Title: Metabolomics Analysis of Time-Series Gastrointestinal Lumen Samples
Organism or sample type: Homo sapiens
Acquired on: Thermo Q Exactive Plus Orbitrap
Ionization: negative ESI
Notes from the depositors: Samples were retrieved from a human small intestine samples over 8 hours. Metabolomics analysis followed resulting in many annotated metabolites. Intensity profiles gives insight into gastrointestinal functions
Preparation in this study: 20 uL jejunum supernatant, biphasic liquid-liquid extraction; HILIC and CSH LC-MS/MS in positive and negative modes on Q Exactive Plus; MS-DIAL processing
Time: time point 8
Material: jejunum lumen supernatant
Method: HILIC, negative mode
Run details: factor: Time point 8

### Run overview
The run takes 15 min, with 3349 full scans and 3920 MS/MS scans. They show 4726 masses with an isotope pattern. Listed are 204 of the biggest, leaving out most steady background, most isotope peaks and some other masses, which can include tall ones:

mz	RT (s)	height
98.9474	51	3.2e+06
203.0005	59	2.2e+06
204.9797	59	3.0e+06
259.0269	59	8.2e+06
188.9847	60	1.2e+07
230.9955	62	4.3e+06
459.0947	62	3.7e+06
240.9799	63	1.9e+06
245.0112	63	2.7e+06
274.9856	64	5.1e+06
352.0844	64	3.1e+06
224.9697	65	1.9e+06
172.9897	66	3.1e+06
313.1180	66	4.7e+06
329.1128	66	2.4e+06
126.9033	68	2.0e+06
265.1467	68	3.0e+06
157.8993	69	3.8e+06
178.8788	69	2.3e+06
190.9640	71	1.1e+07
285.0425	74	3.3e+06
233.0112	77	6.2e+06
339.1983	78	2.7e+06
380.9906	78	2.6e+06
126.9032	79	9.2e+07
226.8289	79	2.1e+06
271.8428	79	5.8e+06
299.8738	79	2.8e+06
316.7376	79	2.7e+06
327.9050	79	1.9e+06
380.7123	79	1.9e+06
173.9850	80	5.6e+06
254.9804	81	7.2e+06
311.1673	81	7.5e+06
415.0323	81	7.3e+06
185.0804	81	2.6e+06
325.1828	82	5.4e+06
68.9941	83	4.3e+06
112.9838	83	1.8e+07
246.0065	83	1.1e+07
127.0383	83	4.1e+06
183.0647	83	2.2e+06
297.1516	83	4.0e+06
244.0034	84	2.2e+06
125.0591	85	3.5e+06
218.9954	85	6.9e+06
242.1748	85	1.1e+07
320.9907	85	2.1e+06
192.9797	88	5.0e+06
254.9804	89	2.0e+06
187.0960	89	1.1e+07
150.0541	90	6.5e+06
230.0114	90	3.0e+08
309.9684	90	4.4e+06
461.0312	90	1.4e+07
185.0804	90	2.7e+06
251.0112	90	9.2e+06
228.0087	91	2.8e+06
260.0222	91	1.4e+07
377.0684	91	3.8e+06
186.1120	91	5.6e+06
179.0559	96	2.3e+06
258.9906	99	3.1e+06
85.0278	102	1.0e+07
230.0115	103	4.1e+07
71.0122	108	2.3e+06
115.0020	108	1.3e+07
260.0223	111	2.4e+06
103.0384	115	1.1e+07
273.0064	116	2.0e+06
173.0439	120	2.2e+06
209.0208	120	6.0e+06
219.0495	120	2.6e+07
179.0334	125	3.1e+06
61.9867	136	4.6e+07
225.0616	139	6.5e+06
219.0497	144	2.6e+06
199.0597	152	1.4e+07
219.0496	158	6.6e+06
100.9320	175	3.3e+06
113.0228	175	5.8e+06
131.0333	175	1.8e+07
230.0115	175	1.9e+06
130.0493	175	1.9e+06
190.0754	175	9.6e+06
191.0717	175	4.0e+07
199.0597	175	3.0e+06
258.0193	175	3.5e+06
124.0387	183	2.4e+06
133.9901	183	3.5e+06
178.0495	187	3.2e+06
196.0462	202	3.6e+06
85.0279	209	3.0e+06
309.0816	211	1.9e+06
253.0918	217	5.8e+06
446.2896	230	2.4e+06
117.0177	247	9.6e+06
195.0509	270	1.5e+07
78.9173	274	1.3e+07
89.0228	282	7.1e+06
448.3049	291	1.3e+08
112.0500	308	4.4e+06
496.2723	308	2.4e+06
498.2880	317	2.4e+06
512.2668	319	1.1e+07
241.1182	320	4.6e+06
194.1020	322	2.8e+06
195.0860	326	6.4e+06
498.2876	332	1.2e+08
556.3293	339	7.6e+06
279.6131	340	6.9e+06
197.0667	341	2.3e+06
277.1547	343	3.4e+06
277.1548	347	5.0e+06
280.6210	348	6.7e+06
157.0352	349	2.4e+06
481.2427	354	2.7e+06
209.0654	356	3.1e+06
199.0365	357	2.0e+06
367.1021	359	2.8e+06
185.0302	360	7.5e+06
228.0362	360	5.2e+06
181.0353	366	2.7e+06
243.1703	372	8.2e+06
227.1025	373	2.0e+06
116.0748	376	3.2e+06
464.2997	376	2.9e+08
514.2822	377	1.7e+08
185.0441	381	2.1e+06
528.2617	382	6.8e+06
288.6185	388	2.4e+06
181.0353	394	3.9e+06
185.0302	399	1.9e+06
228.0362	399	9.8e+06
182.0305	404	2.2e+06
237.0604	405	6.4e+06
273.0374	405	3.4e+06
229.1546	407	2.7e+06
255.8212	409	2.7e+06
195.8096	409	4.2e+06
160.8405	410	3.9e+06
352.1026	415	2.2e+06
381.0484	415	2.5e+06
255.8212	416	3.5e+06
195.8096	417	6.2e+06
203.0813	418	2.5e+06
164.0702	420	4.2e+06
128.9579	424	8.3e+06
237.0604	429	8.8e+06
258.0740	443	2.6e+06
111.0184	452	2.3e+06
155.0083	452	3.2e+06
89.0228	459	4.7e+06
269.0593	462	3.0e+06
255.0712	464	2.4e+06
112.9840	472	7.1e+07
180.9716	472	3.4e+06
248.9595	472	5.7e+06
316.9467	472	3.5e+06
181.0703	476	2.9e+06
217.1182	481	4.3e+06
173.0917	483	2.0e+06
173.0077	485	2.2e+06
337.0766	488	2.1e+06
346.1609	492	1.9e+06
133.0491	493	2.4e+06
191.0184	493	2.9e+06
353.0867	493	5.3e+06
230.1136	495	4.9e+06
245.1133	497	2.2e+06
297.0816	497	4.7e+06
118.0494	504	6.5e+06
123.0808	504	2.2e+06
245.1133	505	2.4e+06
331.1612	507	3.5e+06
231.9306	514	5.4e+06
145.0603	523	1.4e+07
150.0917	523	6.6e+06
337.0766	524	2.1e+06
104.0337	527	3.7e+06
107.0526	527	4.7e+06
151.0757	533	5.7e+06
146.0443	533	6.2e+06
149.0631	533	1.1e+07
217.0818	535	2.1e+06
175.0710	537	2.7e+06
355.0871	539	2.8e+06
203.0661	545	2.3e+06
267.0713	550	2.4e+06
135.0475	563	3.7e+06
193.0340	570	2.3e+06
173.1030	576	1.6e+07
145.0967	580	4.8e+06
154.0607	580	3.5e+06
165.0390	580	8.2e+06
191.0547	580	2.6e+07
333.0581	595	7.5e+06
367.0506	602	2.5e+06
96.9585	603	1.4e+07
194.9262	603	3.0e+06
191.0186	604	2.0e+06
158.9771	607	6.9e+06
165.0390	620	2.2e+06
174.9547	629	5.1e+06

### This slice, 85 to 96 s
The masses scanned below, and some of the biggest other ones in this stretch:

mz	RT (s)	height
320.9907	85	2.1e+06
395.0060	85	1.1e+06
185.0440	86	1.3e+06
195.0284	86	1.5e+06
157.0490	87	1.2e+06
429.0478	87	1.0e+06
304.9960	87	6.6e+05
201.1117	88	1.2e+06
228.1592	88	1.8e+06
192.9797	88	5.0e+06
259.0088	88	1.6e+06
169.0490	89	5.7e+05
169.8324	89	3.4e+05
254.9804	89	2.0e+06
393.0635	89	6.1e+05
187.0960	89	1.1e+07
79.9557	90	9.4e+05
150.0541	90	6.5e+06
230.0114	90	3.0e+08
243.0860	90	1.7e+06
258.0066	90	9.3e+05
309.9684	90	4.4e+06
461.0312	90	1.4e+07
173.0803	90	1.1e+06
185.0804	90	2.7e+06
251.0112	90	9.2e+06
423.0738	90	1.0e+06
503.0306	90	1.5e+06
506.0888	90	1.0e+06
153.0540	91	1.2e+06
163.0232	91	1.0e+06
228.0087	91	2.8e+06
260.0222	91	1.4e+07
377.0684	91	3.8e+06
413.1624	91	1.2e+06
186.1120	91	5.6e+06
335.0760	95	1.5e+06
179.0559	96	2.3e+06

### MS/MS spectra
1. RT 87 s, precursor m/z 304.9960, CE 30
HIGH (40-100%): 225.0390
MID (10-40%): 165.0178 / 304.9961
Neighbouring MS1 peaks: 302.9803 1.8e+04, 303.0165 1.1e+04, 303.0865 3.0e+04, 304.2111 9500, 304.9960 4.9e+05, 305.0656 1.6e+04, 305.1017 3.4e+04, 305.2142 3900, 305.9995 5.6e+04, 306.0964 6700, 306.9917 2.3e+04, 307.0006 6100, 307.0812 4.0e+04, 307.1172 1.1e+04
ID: C10H9O9S-; most likely C10H10O9S as [M-H]-. No structure assigned. Confidence 0.99.
Annotated peaks: m/z 165.0178 C8H5O4-; m/z 225.0390 C10H9O6- (loss of SO3); m/z 304.9961 precursor

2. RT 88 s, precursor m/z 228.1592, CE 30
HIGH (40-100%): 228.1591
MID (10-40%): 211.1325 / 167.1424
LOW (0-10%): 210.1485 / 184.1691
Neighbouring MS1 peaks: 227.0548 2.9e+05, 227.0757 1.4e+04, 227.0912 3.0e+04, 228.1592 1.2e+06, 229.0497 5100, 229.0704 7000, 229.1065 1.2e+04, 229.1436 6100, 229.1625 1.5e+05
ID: C12H22NO3-; most likely C12H23NO3 as [M-H]-. No structure assigned. Confidence 1.00. Likely class: Fatty Acyls.
Annotated peaks: m/z 167.1424 C11H19O- (loss of CH3NO2); m/z 184.1691 C11H22NO- (loss of CO2); m/z 210.1485 C12H20NO2- (loss of H2O); m/z 211.1325 C12H19O3- (loss of NH3); m/z 228.1591 precursor
Candidates for C12H23NO3 [M-H]-, with the chance of each: 12-amino-12-oxododecanoic acid, NC(=O)CCCCCCCCCCC(=O)O (in silico) (12%); other (88%)

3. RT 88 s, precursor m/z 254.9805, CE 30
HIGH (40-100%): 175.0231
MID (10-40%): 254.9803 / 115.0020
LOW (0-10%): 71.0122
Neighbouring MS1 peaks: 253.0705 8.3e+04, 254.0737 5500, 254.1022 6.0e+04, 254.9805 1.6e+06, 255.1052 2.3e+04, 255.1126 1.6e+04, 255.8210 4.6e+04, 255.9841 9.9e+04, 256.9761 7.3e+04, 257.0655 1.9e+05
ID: C6H7O9S-; most likely C6H8O9S as [M-H]-. No structure assigned. Confidence 0.99.
Annotated peaks: m/z 71.0122 C3H3O2-; m/z 115.0020 C4H3O4-; m/z 175.0231 C6H7O6- (loss of SO3); m/z 254.9803 precursor
Candidates for C6H8O9S [M-H]-, with the chance of each: ascorbic acid 2-sulfate, O=C1OC(C(O)CO)C(O)=C1OS(=O)(=O)O (24%); Ascorbic acid 3-sulfate, O=C1OC(C(O)CO)C(OS(=O)(=O)O)=C1O (8%); other (68%)

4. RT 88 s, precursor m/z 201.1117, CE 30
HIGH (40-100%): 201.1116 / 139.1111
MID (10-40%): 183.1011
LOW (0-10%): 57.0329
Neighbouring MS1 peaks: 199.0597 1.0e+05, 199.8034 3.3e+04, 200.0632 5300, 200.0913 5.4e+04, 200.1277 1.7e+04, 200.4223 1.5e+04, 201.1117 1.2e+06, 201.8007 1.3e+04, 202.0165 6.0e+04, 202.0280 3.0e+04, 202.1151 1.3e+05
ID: [M-H]-, C10H18O4, O=C(O)CCCCCCCCC(=O)O, Sebacic acid [level 2] In shorthand, FA 10:1;O2. Stereochemistry is not determined. (Lipids and lipid-like molecules > Fatty Acyls).
Annotated peaks: m/z 57.0329 C3H5O-; m/z 139.1111 C9H15O- (loss of CH2O3); m/z 183.1011 C10H15O3- (loss of H2O); m/z 201.1116 precursor

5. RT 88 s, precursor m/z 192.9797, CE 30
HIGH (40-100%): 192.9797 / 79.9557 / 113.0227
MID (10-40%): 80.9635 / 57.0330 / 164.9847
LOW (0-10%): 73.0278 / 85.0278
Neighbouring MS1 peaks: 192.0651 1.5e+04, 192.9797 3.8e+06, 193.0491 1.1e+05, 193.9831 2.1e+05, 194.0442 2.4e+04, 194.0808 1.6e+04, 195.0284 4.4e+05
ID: C5H5O6S-; most likely C5H6O6S as [M-H]-. No structure assigned. Confidence 0.97.
Annotated peaks: m/z 57.0330 C3H5O-; m/z 73.0278 C3H5O2-; m/z 80.9635 HO3S-; m/z 85.0278 C4H5O2-; m/z 113.0227 C5H5O3- (loss of SO3); m/z 164.9847 C4H5O5S- (loss of CO); m/z 192.9797 precursor

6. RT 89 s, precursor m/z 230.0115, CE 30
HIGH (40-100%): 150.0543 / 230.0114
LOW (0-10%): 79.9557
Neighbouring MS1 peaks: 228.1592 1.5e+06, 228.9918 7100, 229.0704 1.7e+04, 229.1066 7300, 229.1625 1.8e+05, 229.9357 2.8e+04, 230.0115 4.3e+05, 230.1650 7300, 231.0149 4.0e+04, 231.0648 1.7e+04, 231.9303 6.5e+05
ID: C8H9NO5S, seen as [M-H]-; assigned to Paracetamol sulfate, CC(=O)Nc1ccc(OS(=O)(=O)O)cc1. Confidence 0.96.
Annotated peaks: m/z 150.0543 C8H8NO2- (*Oc1ccc(NC(C)=O)cc1); m/z 230.0114 precursor
Candidates for C8H9NO5S [M-H]-, with the chance of each: Paracetamol sulfate, CC(=O)Nc1ccc(OS(=O)(=O)O)cc1 (96%); other (4%)

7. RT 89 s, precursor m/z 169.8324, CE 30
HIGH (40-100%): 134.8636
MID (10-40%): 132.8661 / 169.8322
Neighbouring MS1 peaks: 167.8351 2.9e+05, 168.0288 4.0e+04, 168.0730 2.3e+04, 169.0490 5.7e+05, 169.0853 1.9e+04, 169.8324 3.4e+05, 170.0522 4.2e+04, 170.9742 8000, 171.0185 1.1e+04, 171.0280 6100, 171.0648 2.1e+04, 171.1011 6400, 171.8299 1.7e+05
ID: Reads as inorganic or metal-containing ion. Confidence 0.65.

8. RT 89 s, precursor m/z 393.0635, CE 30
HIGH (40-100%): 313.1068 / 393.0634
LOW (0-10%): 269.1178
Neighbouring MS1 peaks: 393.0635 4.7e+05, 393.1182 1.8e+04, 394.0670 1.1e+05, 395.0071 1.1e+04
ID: C18H17O8S-; most likely C18H18O8S as [M-H]-. No structure assigned. Confidence 0.95. Likely class: Furanoid lignans.
Annotated peaks: m/z 269.1178 C17H17O3-; m/z 313.1068 C18H17O5- (loss of SO3); m/z 393.0634 precursor

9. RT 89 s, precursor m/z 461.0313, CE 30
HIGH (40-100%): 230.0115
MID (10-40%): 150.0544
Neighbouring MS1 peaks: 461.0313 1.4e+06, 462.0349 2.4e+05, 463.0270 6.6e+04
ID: Appears at about the same time as scan 6, and the two masses fit one molecule, C8H9NO5S, as [M-H]- there and [2M-H]- here. So this ion is probably C16H17N2O10S2-.
Annotated peaks: m/z 150.0544 C8H8NO2-

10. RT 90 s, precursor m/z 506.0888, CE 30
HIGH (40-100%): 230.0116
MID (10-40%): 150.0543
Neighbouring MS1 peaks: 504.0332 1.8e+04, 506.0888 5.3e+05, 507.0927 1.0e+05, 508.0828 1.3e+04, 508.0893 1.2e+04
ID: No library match. Formula candidates: C26H20NO8S- 0.31.

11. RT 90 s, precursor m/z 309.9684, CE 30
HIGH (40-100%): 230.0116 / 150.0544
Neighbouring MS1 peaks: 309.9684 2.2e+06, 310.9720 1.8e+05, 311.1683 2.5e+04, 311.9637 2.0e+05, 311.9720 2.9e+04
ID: C8H8NO8S2-; most likely C8H9NO8S2 as [M-H]-. No structure assigned. Confidence 0.98.
Annotated peaks: m/z 150.0544 C8H8NO2-; m/z 230.0116 C8H8NO5S- (loss of SO3)

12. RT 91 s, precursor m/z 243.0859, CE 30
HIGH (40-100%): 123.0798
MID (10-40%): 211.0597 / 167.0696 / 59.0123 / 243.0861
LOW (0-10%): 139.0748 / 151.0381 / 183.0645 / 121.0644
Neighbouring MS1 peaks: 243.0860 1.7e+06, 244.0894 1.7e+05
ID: C11H15O6-; most likely C11H16O6 as [M-H]-. No structure assigned. Confidence 0.99. Likely class: Carboxylic acids and derivatives.
Annotated peaks: m/z 59.0123 C2H3O2-; m/z 121.0644 C8H9O-; m/z 123.0798 C8H11O-; m/z 139.0748 C8H11O2-; m/z 151.0381 C8H7O3- (loss of C3H8O3); m/z 167.0696 C9H11O3- (loss of C2H4O3); m/z 183.0645 C9H11O4- (loss of C2H4O2); m/z 211.0597 C10H11O5- (loss of CH4O); m/z 243.0861 precursor
Candidates for C11H16O6 [M-H]-, with the chance of each: COC(=O)C1C(CC(=O)O)CCC1CC(=O)O (6%); 1-(2-methoxy-2-oxoethyl)cyclohexane-1,2-dicarboxylic acid, COC(=O)CC1(C(=O)O)CCCCC1C(=O)O (4%); other (90%)

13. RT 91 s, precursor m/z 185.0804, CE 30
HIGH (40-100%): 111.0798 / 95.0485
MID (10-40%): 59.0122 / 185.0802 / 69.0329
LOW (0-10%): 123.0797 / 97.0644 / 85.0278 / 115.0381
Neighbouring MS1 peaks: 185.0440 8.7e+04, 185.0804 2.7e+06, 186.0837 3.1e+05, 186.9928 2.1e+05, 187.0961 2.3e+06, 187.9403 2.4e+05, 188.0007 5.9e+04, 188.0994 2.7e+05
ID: Best formula C9H14O4 as [M-H]-; not identified further.
Annotated peaks: m/z 59.0122 C2H3O2-; m/z 69.0329 C4H5O-; m/z 85.0278 C4H5O2-; m/z 95.0485 C6H7O- (loss of C3H6O3); m/z 97.0644 C6H9O- (loss of C3H4O3); m/z 111.0798 C7H11O- (loss of C2H2O3); m/z 115.0381 C5H7O3- (loss of C4H6O); m/z 123.0797 C8H11O- (loss of CH2O3); m/z 185.0802 precursor

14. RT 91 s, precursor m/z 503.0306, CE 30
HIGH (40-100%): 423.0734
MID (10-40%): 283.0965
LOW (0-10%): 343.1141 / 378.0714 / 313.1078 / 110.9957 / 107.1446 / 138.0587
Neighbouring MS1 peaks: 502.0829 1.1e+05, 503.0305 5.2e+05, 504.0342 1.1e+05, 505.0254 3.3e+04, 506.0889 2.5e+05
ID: The ion is C19H19O12S2-. Confidence 0.99.
Annotated peaks: m/z 423.0734 C19H19O9S- (loss of SO3)

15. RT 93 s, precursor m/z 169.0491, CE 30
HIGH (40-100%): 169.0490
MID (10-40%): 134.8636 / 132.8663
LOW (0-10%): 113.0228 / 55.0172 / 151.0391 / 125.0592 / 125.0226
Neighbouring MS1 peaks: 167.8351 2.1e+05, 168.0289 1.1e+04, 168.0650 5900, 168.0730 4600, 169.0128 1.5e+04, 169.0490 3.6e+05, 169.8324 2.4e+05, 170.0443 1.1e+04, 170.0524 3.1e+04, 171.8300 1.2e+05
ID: C8H9O4-; most likely C8H10O4 as [M-H]-. No structure assigned.

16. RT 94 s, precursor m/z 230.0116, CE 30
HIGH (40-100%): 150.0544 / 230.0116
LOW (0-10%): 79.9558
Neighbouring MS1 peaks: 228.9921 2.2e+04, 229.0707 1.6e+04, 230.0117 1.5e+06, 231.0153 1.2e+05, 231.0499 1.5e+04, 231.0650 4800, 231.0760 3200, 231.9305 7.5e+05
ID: C8H9NO5S, seen as [M-H]-; assigned to Paracetamol sulfate, CC(=O)Nc1ccc(OS(=O)(=O)O)cc1. Confidence 0.96.
Annotated peaks: m/z 150.0544 C8H8NO2- (*Oc1ccc(NC(C)=O)cc1); m/z 230.0116 precursor
Candidates for C8H9NO5S [M-H]-, with the chance of each: Paracetamol sulfate, CC(=O)Nc1ccc(OS(=O)(=O)O)cc1 (96%); other (4%)

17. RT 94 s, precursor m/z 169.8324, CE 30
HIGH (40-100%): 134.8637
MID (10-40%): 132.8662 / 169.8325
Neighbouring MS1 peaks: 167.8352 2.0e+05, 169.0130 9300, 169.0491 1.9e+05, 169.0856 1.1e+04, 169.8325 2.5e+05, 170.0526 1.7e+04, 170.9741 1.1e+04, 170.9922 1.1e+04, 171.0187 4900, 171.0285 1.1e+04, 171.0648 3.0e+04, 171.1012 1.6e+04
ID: Reads as inorganic or metal-containing ion. Confidence 0.65.

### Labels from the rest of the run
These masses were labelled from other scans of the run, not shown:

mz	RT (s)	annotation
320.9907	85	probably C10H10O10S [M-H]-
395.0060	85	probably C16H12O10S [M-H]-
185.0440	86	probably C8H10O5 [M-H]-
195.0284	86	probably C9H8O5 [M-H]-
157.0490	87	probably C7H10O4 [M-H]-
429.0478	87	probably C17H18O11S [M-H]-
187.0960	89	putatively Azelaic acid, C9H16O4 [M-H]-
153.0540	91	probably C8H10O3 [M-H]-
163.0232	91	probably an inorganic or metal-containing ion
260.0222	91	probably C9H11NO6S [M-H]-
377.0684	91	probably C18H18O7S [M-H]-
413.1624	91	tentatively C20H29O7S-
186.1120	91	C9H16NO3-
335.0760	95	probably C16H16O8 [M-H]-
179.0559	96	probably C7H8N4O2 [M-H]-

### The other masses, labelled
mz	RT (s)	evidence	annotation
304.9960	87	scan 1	probably C10H10O9S [M-H]-
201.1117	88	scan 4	putatively Sebacic acid, C10H18O4 [M-H]-
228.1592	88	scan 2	probably C12H23NO3 [M-H]-
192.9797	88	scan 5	probably C5H6O6S [M-H]-
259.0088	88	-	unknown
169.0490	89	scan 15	probably C8H10O4 [M-H]-
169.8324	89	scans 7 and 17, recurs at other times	probably an inorganic or metal-containing ion (perhaps background, or a peak's tail)
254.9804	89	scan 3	probably C6H8O9S [M-H]-
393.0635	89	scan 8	probably C18H18O8S [M-H]-
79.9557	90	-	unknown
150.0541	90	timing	probably an in-source fragment of the molecule that gives 230.0114 (Paracetamol sulfate)
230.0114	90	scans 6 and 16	Paracetamol sulfate, C8H9NO5S [M-H]-
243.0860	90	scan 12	probably C11H16O6 [M-H]-
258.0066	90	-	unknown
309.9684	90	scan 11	probably C8H9NO8S2 [M-H]-
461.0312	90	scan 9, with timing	probably [2M-H]- of the molecule that gives 230.0114 (Paracetamol sulfate)
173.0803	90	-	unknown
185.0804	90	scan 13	probably C9H14O4 [M-H]-
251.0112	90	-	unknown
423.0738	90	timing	probably [M+HCOO]- of the molecule that gives 377.0684 (C18H18O7S)
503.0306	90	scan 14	C19H19O12S2-
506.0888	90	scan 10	unknown
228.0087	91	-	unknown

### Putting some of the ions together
- At 90 s, 3 masses probably come from one molecule, Paracetamol sulfate (C8H9NO5S): 230.0114 [M-H]-, 461.0312 [2M-H]- and 150.0541 fragment.
- At 91 s, 2 masses probably come from one molecule, C18H18O7S: 377.0684 [M-H]- and 423.0738 [M+HCOO]-.